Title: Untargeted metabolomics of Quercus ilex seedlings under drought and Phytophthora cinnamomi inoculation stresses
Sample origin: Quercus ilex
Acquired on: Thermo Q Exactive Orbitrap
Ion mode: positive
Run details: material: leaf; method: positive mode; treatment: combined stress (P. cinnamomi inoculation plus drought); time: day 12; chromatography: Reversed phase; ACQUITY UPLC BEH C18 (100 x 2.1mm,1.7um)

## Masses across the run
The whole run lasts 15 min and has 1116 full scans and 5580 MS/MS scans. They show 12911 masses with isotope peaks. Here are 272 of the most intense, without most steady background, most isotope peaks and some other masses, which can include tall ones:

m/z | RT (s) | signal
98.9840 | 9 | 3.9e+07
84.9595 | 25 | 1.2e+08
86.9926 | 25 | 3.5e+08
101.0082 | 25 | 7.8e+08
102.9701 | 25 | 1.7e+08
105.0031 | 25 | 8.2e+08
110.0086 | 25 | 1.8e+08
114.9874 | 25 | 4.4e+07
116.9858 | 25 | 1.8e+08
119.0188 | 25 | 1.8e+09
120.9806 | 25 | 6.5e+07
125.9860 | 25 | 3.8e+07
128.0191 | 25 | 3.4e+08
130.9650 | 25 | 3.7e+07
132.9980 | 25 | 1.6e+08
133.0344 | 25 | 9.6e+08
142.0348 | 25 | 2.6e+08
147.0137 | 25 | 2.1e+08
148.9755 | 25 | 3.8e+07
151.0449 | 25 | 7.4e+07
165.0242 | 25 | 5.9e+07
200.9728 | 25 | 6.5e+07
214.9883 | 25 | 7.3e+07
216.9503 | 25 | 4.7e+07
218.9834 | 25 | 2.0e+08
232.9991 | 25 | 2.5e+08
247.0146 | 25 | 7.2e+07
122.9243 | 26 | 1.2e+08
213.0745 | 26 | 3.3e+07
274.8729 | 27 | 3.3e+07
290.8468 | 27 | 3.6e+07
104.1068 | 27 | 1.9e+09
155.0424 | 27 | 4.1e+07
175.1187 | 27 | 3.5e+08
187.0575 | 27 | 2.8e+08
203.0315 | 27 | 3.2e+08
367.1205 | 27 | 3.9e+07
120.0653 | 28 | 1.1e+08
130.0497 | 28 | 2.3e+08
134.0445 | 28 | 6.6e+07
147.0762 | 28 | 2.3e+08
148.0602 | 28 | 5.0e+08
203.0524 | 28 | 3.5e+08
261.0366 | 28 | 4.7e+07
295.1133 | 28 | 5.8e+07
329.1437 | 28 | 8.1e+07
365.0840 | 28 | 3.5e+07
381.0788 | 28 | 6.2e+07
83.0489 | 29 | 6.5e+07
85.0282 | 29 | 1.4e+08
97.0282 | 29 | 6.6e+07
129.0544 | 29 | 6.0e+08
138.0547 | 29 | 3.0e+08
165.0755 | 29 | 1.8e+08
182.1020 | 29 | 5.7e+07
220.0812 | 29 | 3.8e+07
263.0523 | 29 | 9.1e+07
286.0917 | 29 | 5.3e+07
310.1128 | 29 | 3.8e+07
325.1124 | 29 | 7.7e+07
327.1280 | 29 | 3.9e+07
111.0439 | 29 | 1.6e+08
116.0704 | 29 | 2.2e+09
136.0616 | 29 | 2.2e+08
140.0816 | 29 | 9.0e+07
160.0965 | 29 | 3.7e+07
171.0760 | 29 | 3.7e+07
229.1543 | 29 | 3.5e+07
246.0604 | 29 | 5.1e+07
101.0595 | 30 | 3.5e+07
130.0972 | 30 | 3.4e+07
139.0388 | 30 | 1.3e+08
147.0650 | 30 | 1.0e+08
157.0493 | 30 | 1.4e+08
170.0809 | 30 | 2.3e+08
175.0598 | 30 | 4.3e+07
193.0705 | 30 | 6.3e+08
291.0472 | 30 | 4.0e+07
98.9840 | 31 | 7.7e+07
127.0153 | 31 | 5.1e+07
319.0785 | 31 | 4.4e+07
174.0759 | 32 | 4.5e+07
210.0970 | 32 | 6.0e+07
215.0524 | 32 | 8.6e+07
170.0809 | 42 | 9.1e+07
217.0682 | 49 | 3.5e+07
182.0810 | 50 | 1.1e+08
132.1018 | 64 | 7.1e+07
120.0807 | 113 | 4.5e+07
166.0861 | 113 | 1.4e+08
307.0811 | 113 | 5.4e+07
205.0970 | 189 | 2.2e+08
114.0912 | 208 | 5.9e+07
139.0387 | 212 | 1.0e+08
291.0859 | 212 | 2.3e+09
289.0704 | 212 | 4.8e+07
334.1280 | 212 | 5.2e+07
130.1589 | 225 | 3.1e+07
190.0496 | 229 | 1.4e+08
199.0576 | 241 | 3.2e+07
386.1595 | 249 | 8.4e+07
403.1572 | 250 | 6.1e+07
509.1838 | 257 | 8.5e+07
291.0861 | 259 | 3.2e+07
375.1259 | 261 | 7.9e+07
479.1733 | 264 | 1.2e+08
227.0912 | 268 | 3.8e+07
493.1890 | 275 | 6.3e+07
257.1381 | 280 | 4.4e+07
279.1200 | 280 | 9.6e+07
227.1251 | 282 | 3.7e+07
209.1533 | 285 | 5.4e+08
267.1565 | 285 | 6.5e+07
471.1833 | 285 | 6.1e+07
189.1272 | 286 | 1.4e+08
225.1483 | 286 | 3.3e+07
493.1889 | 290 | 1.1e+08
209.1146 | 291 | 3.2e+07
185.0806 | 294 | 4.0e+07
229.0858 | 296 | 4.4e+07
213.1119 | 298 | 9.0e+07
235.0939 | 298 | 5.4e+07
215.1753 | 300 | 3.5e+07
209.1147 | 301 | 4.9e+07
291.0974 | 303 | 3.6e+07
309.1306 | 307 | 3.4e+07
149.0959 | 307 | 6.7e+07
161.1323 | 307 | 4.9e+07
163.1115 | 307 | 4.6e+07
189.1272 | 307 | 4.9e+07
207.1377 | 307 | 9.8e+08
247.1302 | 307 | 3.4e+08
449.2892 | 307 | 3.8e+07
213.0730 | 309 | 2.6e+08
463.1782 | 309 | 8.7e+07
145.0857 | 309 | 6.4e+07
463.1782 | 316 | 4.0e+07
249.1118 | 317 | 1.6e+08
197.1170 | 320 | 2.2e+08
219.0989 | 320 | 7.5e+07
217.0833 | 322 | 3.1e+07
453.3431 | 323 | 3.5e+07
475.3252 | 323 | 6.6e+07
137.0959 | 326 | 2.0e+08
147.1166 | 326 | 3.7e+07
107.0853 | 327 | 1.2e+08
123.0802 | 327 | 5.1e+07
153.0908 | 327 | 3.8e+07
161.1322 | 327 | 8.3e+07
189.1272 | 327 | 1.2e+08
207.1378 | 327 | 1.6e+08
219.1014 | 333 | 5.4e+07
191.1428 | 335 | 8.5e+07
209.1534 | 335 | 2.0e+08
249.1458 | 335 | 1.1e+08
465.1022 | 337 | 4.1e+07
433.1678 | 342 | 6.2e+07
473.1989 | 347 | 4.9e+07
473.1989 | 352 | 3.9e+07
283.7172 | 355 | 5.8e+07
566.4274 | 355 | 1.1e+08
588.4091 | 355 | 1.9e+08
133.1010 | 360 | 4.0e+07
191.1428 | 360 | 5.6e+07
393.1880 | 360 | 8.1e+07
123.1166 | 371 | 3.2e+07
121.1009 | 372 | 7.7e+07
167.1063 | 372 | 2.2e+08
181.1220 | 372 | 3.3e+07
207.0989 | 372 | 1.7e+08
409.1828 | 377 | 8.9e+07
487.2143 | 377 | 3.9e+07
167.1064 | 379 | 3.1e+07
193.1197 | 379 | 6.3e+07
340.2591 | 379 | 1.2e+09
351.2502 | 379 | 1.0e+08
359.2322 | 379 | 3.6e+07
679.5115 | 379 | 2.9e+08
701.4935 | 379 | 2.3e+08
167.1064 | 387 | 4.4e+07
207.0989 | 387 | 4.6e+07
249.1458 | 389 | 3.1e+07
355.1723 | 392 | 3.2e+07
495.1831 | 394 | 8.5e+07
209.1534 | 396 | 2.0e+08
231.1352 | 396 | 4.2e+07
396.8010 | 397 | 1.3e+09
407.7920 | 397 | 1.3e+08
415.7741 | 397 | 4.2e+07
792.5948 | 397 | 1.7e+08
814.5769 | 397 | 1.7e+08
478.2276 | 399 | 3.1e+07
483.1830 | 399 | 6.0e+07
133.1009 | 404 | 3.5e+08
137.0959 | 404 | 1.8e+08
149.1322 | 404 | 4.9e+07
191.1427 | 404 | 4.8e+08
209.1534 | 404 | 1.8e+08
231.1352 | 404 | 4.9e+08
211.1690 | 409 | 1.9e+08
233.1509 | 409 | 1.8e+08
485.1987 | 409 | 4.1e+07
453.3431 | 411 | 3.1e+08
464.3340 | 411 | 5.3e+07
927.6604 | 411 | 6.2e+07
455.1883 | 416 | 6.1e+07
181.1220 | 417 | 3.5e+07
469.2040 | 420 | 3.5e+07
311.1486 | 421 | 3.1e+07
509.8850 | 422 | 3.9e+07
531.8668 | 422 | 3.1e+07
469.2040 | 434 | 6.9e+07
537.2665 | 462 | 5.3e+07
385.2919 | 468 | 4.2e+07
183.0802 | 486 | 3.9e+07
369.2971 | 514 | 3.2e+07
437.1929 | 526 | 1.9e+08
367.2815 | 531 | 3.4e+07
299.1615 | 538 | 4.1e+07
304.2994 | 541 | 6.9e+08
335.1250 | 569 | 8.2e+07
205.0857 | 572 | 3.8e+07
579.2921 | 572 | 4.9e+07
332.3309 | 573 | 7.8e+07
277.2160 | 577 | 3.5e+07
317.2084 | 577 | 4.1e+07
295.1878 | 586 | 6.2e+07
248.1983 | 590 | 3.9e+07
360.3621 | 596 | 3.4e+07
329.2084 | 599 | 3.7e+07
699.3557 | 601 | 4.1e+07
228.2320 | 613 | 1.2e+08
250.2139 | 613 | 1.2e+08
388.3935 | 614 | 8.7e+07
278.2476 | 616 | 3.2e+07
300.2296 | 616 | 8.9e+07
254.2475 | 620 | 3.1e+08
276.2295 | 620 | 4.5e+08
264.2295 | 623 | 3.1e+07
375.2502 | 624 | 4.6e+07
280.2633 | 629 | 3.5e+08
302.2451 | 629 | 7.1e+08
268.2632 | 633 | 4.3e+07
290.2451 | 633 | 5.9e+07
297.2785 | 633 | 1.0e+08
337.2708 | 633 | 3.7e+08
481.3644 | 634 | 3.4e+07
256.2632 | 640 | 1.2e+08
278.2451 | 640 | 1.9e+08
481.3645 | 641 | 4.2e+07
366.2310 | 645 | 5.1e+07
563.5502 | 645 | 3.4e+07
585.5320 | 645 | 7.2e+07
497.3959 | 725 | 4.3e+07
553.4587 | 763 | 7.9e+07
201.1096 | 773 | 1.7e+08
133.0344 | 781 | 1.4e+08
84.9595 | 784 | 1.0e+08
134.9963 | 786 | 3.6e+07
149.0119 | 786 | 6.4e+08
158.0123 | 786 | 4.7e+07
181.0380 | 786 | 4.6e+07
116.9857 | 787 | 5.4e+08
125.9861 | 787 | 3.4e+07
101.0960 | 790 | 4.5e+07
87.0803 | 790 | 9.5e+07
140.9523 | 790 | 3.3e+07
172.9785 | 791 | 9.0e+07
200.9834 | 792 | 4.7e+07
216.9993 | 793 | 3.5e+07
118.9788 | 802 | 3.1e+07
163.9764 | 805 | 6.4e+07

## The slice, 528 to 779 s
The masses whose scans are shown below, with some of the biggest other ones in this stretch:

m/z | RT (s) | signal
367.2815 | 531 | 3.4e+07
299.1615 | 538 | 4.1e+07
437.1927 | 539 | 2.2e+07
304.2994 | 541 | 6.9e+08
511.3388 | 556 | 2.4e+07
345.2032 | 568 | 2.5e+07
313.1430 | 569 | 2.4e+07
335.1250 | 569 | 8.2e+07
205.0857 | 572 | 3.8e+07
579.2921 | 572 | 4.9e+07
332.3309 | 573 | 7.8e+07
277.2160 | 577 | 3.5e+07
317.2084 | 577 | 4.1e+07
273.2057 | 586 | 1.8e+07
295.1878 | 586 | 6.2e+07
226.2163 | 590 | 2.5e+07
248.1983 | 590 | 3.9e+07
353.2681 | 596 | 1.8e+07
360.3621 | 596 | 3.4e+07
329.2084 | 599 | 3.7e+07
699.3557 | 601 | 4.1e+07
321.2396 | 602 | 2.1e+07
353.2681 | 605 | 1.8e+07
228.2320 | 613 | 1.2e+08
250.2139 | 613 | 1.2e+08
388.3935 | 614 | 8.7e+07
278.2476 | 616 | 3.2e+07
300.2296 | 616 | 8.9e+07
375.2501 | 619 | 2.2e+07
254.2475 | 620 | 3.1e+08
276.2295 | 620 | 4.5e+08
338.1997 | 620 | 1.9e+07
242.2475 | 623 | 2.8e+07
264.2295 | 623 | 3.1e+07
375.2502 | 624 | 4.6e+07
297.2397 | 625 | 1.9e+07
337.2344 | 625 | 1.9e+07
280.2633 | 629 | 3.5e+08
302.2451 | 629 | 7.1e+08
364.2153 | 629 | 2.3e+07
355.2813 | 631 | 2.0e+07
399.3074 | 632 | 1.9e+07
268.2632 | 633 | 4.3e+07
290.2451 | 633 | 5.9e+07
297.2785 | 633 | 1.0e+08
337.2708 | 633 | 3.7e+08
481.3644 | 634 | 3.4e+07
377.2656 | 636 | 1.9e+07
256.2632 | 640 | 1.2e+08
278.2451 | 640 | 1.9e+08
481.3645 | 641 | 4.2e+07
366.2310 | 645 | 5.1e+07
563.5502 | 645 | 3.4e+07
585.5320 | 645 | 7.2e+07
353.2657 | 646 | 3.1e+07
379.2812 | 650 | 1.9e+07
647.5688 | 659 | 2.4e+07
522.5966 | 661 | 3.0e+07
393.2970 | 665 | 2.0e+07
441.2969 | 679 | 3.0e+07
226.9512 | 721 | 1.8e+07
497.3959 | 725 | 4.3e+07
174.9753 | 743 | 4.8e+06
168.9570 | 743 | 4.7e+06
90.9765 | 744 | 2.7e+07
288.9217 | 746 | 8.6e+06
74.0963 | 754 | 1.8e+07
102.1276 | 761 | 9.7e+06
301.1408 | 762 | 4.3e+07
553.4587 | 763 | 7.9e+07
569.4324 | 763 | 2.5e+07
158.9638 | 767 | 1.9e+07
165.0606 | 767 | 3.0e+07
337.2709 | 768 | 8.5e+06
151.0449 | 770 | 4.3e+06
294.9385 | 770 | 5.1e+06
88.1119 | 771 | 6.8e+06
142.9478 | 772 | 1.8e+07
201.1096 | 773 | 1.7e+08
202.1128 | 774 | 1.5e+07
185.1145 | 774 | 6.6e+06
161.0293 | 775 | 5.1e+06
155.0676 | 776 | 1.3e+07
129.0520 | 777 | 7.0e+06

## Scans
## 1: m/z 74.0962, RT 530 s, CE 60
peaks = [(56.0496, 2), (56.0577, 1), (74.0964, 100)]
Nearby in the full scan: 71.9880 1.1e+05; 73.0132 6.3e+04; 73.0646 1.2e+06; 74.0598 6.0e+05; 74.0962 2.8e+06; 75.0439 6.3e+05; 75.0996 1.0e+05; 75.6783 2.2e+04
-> Composition C4H12N+; not identified further. This scan alone may not settle the call.

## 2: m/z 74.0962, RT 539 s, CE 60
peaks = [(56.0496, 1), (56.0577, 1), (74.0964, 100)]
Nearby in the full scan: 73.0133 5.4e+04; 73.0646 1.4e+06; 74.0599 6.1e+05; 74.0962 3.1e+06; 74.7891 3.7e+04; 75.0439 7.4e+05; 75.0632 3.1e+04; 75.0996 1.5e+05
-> Composition C4H12N+; not identified further. This scan alone may not settle the call.

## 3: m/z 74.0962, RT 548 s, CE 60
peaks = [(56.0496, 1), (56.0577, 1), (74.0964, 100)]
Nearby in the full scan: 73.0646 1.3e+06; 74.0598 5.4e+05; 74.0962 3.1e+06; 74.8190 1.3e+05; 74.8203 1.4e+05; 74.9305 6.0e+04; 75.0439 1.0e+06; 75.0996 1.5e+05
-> Composition C4H12N+; not identified further. This scan alone may not settle the call.

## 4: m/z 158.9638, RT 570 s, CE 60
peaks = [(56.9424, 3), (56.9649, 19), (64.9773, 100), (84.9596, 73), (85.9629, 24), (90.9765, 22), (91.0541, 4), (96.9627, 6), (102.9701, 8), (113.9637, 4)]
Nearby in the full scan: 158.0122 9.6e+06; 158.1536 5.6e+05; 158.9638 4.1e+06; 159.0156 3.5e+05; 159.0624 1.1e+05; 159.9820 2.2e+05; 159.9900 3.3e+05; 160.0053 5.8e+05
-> Likely salt cluster ion. Confidence 0.80.

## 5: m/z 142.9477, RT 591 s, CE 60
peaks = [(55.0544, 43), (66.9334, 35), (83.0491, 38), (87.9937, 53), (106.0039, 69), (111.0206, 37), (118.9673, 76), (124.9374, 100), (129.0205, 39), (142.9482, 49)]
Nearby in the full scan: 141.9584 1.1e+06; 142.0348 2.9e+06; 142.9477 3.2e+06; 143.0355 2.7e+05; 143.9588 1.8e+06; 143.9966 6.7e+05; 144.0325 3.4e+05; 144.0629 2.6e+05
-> Mass differences fit H2O to 124.9374.

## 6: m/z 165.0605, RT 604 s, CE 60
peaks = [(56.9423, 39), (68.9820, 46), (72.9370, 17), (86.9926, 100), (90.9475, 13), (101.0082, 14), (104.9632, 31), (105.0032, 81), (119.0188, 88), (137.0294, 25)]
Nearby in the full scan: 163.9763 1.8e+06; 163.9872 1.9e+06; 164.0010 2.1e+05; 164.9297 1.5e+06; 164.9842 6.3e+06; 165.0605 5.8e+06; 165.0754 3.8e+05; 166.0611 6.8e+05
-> Reads as magnesium adduct ion (MgC4H13O5+). Confidence 0.82. The spectrum may be mixed.

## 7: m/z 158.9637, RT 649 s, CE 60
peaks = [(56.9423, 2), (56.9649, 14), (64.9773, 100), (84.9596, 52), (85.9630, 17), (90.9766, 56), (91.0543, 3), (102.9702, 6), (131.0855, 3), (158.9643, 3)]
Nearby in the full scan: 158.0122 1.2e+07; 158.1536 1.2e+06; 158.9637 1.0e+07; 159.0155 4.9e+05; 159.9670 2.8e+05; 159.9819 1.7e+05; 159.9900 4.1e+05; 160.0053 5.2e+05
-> Likely salt cluster ion. Confidence 0.80.

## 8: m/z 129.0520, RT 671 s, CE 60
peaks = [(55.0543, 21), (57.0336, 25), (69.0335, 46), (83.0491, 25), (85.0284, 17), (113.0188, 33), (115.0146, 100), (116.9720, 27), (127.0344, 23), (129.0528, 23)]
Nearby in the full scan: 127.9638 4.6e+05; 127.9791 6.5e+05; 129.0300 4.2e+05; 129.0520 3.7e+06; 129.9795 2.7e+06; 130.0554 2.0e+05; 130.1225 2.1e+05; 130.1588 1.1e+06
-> Likely formula C4H10O3 ([M+Na]+, ion C4H10NaO3+). Some main peaks are unassigned, so the spectrum may be mixed.

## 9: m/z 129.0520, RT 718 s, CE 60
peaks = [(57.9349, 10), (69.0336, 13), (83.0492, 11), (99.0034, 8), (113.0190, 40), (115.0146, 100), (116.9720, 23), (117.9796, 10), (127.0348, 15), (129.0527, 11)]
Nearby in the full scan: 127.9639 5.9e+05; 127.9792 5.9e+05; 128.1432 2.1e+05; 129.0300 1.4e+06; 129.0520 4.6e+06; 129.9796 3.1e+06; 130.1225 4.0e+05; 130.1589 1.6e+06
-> Likely formula C4H10O3 ([M+Na]+, ion C4H10NaO3+). Some main peaks are unassigned, so the spectrum may be mixed.

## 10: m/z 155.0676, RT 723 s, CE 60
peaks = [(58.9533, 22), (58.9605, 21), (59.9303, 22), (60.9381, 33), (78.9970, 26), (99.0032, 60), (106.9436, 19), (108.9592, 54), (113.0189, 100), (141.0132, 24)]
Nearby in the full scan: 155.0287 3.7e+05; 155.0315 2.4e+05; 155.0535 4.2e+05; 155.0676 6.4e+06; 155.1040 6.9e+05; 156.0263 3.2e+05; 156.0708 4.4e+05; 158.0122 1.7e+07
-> Composition C6H12NaO3+; not identified further. Another ion of the same compound would help confirm this. Some main peaks are unassigned, so the spectrum may be mixed.

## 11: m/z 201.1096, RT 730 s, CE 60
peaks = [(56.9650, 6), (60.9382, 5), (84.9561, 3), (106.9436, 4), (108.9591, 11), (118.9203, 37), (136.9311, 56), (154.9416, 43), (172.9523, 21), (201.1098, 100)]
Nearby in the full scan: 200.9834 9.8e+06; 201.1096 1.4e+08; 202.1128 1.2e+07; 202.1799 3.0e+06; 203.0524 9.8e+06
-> Likely inorganic or metal-containing ion. Confidence 0.80.

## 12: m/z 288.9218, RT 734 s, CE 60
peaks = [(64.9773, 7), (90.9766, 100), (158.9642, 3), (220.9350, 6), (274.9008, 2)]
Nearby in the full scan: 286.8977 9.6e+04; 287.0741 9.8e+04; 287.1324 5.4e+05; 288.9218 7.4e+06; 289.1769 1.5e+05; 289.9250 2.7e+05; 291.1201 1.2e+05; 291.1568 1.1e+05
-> Likely inorganic or metal-containing ion. Confidence 0.80.

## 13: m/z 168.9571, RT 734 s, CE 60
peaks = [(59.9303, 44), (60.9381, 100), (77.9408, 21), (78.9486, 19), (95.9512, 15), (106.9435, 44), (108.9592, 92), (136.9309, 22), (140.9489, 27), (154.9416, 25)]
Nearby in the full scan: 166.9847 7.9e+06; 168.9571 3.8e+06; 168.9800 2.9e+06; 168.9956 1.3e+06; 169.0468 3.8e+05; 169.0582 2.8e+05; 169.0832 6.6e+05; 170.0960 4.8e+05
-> Likely inorganic or metal-containing ion. Confidence 0.80. The spectrum may be mixed.

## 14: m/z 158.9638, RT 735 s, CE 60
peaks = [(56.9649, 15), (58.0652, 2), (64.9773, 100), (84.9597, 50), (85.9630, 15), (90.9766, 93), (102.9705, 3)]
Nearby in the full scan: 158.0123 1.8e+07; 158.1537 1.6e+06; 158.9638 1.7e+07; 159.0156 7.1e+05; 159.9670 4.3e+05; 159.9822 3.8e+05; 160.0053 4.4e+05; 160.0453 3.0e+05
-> Likely salt cluster ion. Confidence 0.80.

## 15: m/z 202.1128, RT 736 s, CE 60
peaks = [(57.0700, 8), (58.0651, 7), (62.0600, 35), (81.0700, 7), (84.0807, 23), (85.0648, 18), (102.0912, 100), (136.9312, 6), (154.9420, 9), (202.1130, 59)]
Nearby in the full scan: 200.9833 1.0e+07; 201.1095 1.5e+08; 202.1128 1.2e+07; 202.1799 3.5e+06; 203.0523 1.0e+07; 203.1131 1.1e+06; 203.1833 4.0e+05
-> Unassigned.

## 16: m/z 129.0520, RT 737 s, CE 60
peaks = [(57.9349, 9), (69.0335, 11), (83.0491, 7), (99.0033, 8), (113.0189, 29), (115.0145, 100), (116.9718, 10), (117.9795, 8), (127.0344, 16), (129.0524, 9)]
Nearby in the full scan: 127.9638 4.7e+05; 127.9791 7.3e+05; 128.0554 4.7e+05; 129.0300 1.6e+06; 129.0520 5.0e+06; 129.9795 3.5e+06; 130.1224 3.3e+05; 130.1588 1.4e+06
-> Likely formula C4H10O3 ([M+Na]+, ion C4H10NaO3+). Some main peaks are unassigned, so the spectrum may be mixed.

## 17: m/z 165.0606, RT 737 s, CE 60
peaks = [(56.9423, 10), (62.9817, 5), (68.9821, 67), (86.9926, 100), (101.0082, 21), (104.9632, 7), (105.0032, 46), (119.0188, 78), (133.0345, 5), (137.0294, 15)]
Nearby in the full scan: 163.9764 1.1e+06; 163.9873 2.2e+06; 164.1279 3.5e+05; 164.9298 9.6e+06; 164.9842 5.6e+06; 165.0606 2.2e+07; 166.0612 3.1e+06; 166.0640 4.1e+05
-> Reads as magnesium adduct ion (MgC4H13O5+). Confidence 0.82.

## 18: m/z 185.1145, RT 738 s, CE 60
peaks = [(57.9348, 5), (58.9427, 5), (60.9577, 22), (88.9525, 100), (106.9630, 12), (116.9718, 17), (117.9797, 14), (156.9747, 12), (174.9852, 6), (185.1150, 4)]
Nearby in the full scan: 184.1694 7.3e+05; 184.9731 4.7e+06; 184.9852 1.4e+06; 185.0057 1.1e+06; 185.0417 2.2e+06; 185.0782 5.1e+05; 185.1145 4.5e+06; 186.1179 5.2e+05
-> Likely inorganic or metal-containing ion. Confidence 0.80. The spectrum may be mixed.

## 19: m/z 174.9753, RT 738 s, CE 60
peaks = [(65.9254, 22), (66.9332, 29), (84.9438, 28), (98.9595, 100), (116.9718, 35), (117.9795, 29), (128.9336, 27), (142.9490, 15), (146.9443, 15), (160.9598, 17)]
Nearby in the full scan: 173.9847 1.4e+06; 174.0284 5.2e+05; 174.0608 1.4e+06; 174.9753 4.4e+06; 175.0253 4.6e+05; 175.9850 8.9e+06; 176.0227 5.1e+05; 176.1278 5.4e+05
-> Likely inorganic or metal-containing ion. Confidence 0.80.

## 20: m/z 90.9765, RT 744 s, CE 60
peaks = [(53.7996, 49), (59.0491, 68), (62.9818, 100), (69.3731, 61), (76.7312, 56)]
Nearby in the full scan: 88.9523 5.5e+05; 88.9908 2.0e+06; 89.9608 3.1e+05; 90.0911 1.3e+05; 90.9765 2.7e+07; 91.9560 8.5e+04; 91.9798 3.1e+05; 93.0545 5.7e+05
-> Likely salt cluster ion. This scan alone may not settle the call. Confidence 0.78.

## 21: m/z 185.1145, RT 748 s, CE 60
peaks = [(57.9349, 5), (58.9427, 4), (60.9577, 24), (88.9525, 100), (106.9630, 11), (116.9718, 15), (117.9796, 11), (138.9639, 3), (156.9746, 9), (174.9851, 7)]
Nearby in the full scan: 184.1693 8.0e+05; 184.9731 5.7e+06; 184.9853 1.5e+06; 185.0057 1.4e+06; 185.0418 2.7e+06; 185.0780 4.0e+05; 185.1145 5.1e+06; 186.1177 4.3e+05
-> Likely inorganic or metal-containing ion. Confidence 0.80. The spectrum may be mixed.

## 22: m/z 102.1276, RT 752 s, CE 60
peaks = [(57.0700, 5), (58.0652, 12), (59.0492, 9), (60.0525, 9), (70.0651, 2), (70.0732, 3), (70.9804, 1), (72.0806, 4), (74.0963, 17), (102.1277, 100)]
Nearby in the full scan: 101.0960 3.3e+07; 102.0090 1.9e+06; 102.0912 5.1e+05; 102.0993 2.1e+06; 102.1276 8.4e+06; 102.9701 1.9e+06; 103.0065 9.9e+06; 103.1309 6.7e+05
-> Tentatively Triethylamine, CCN(CC)CC (C6H15N, [M+H]+). Confidence 0.62. Likely class: Organonitrogen compounds.
Candidates for C6H15N [M+H]+, with the chance of each:
  Triethylamine, CCN(CC)CC (0.62)
  not listed (0.38)
Annotated peaks:
  102.1277 = C6H16N+ (precursor)
  74.0963 = C4H12N+ (loss of C2H4)
  72.0806 = C4H10N+ (loss of C2H6)
  58.0652 = C3H8N+ (loss of C3H8)
  57.0700 = C4H9+ (loss of C2H7N)

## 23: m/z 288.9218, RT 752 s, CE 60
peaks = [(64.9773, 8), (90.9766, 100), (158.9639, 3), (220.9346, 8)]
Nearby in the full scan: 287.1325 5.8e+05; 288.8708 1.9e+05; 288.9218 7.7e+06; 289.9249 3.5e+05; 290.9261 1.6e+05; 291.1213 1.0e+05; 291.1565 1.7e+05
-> Likely inorganic or metal-containing ion. Confidence 0.80.

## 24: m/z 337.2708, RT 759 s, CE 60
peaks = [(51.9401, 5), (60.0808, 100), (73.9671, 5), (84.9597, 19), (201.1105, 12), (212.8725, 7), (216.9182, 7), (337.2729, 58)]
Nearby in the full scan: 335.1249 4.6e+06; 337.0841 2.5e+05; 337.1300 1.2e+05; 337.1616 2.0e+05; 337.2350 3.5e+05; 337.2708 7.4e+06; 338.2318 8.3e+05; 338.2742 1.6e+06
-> Small ions: 60.0808 C3H10N+.

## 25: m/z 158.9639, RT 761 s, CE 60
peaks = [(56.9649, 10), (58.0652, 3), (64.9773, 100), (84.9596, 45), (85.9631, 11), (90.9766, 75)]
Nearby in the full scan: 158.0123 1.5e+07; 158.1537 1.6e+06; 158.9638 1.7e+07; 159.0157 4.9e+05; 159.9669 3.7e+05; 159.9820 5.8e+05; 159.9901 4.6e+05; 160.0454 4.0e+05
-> Likely salt cluster ion. Confidence 0.80.

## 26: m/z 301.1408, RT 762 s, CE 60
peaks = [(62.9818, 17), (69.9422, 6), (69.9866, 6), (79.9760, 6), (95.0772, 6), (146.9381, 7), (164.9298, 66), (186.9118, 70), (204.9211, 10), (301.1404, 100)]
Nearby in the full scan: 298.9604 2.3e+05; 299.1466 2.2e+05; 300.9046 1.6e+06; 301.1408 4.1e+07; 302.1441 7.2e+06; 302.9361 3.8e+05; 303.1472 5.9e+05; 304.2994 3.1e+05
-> Composition C16H22NaO4+; not identified further. Another ion of the same compound would help confirm this. Some main peaks are unassigned, so the spectrum may be mixed.

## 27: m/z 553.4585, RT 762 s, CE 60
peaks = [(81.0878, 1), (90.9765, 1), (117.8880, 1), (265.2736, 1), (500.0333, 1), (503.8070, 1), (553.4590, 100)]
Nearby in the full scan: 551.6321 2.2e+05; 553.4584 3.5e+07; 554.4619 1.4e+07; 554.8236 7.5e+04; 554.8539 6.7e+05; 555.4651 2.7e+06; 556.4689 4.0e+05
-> Composition C35H62NaO3+; not identified further. Another ion of the same compound would help confirm this.

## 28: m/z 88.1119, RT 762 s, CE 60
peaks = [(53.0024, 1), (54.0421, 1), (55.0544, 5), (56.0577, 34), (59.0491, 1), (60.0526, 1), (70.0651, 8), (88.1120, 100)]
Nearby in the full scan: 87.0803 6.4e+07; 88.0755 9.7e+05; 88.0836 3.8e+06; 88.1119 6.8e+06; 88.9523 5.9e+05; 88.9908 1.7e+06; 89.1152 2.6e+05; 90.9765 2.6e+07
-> Tentative composition C5H14N+.

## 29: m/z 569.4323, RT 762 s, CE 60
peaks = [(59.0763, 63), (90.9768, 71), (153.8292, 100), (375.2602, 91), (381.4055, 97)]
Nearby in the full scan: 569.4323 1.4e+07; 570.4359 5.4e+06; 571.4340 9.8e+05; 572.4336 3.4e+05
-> Composition C35H62KO3+; not identified further. Another ion of the same compound would help confirm this. Some main peaks are unassigned, so the spectrum may be mixed.

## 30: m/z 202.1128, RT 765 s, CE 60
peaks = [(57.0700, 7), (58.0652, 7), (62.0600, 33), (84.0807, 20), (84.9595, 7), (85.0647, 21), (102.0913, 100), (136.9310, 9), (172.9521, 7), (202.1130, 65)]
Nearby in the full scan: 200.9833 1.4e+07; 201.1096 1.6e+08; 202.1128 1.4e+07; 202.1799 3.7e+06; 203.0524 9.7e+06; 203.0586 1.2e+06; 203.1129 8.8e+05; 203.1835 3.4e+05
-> No confident match or formula.

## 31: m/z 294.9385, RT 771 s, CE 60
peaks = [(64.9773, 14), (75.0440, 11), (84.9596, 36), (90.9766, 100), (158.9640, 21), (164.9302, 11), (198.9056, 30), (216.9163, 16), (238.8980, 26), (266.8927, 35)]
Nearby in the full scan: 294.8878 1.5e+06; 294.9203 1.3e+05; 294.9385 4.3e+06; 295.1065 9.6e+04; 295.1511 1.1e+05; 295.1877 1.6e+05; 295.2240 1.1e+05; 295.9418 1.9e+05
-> Likely salt cluster ion. Confidence 0.80.

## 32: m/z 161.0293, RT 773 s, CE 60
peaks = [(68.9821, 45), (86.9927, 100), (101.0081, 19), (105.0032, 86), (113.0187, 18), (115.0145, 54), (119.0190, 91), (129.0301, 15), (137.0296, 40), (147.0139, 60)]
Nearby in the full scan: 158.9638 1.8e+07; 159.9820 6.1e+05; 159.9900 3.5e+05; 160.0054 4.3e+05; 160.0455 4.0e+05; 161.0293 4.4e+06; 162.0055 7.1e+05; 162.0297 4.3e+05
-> Reads as magnesium adduct ion (MgC5H8NO2Na+). Confidence 0.66.

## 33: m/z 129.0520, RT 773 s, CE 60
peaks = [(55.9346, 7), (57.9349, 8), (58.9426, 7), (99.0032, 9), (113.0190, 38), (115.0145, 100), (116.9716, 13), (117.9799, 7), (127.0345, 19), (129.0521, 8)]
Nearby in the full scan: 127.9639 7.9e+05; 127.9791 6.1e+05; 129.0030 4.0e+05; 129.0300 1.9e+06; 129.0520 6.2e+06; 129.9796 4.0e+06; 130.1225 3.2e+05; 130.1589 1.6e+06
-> Likely formula C4H10O3 ([M+Na]+, ion C4H10NaO3+). Some main peaks are unassigned, so the spectrum may be mixed.

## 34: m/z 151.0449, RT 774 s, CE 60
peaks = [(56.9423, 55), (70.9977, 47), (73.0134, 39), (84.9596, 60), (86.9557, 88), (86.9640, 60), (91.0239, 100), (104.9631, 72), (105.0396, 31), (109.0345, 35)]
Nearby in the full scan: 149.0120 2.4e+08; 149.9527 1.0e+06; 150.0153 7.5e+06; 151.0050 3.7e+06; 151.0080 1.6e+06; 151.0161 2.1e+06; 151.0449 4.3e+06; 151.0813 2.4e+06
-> Mass differences fit C2H2O to 109.0345, CH2O2 to 105.0396, C2H4O2 to 91.0239. The spectrum may be mixed.

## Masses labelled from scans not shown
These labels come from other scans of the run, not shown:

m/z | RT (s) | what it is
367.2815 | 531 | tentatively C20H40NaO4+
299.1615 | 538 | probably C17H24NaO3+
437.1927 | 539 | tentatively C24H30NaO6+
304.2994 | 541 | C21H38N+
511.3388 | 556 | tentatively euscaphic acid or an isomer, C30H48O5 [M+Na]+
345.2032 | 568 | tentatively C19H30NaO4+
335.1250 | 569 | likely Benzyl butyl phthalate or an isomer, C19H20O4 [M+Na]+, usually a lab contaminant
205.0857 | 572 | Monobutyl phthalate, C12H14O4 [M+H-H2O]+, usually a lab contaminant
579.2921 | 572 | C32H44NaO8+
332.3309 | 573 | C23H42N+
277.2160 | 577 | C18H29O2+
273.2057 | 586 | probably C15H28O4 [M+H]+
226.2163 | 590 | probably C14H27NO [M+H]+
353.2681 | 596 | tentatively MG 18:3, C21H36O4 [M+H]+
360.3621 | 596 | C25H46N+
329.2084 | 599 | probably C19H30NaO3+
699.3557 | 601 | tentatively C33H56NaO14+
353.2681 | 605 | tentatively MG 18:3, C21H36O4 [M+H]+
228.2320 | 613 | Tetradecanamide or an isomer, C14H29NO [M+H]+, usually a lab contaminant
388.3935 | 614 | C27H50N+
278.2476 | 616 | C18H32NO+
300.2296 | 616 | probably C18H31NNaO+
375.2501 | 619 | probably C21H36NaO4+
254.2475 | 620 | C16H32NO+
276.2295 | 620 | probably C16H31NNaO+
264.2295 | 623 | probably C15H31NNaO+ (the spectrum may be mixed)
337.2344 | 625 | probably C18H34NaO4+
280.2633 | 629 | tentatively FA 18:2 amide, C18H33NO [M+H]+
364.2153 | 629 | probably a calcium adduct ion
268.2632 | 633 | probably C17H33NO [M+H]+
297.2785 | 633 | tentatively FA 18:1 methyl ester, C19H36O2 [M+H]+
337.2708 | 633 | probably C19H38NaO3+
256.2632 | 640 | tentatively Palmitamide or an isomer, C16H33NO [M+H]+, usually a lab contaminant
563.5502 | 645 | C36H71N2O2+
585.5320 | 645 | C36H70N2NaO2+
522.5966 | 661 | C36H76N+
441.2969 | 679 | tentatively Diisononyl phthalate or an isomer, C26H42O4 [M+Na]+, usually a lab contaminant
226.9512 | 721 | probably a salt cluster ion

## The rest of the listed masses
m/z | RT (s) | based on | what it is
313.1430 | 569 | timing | probably [M+H]+ of the molecule that gives 335.1250 (likely Benzyl butyl phthalate or an isomer), usually a lab contaminant
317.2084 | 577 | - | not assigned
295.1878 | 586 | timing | probably [M+Na]+ of the molecule that gives 273.2057 (C15H28O4)
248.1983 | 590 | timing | probably [M+Na]+ of the molecule that gives 226.2163 (C14H27NO)
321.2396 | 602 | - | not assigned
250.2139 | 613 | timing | probably [M+Na]+ of the molecule that gives 228.2320 (Tetradecanamide or an isomer), usually a lab contaminant
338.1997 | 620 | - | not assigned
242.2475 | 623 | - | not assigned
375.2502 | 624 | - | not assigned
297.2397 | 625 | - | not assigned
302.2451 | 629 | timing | probably [M+Na]+ of the molecule that gives 280.2633 (tentatively FA 18:2 amide)
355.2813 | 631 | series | likely a PEG-type polymer or detergent, in a series with steps of C2H4O
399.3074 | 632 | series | likely a PEG-type polymer or detergent, in a series with steps of C2H4O
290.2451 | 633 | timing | probably [M+Na]+ of the molecule that gives 268.2632 (C17H33NO)
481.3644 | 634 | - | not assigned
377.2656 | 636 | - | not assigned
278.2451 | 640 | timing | probably [M+Na]+ of the molecule that gives 256.2632 (tentatively Palmitamide or an isomer), usually a lab contaminant
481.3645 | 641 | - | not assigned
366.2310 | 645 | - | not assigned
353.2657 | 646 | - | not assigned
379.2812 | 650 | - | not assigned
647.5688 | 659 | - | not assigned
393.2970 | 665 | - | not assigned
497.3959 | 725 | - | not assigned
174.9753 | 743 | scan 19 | probably an inorganic or metal-containing ion
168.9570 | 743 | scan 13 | probably an inorganic or metal-containing ion
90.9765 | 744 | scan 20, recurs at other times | probably a salt cluster ion (perhaps background, or a peak's tail)
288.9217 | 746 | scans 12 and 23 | probably an inorganic or metal-containing ion
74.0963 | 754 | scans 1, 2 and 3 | probably C4H12N+
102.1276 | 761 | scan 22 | tentatively Triethylamine, C6H15N [M+H]+, usually a lab contaminant
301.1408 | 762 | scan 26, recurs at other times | probably C16H22NaO4+ (the spectrum may be mixed) (perhaps background, or a peak's tail)
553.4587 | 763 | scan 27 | probably C35H62NaO3+
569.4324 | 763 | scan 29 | probably C35H62KO3+ (the spectrum may be mixed)
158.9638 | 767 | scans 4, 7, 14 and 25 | probably a salt cluster ion
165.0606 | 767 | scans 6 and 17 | probably a magnesium adduct ion
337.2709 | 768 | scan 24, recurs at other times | not assigned (perhaps background, or a peak's tail)
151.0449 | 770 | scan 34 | not assigned
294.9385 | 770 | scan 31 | probably a salt cluster ion
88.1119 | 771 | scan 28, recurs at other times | tentatively C5H14N+ (perhaps background, or a peak's tail)
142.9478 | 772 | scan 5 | not assigned
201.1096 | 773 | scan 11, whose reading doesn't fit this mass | not assigned
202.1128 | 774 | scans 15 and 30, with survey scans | probably an isotope peak of 201.1096
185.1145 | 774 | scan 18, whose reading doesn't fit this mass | not assigned
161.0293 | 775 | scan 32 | probably a magnesium adduct ion
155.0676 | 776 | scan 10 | probably C6H12NaO3+ (the spectrum may be mixed)
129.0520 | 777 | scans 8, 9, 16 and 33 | probably C4H10O3 [M+Na]+ (the spectrum may be mixed)

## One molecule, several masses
- At 569 s, 2 masses probably come from one molecule, likely Benzyl butyl phthalate or an isomer (C19H20O4), usually a lab contaminant: 335.1250 [M+Na]+ and 313.1430 [M+H]+.
- At 586 s, 2 masses probably come from one molecule, C15H28O4: 273.2057 [M+H]+ and 295.1878 [M+Na]+.
- At 590 s, 2 masses probably come from one molecule, C14H27NO: 226.2163 [M+H]+ and 248.1983 [M+Na]+.
- At 613 s, 2 masses probably come from one molecule, Tetradecanamide or an isomer (C14H29NO), usually a lab contaminant: 228.2320 [M+H]+ and 250.2139 [M+Na]+.
- At 629 s, 2 masses probably come from one molecule, tentatively FA 18:2 amide (C18H33NO): 280.2633 [M+H]+ and 302.2451 [M+Na]+.
- At 633 s, 2 masses probably come from one molecule, C17H33NO: 268.2632 [M+H]+ and 290.2451 [M+Na]+.
- At 640 s, 2 masses probably come from one molecule, tentatively Palmitamide or an isomer (C16H33NO), usually a lab contaminant: 256.2632 [M+H]+ and 278.2451 [M+Na]+.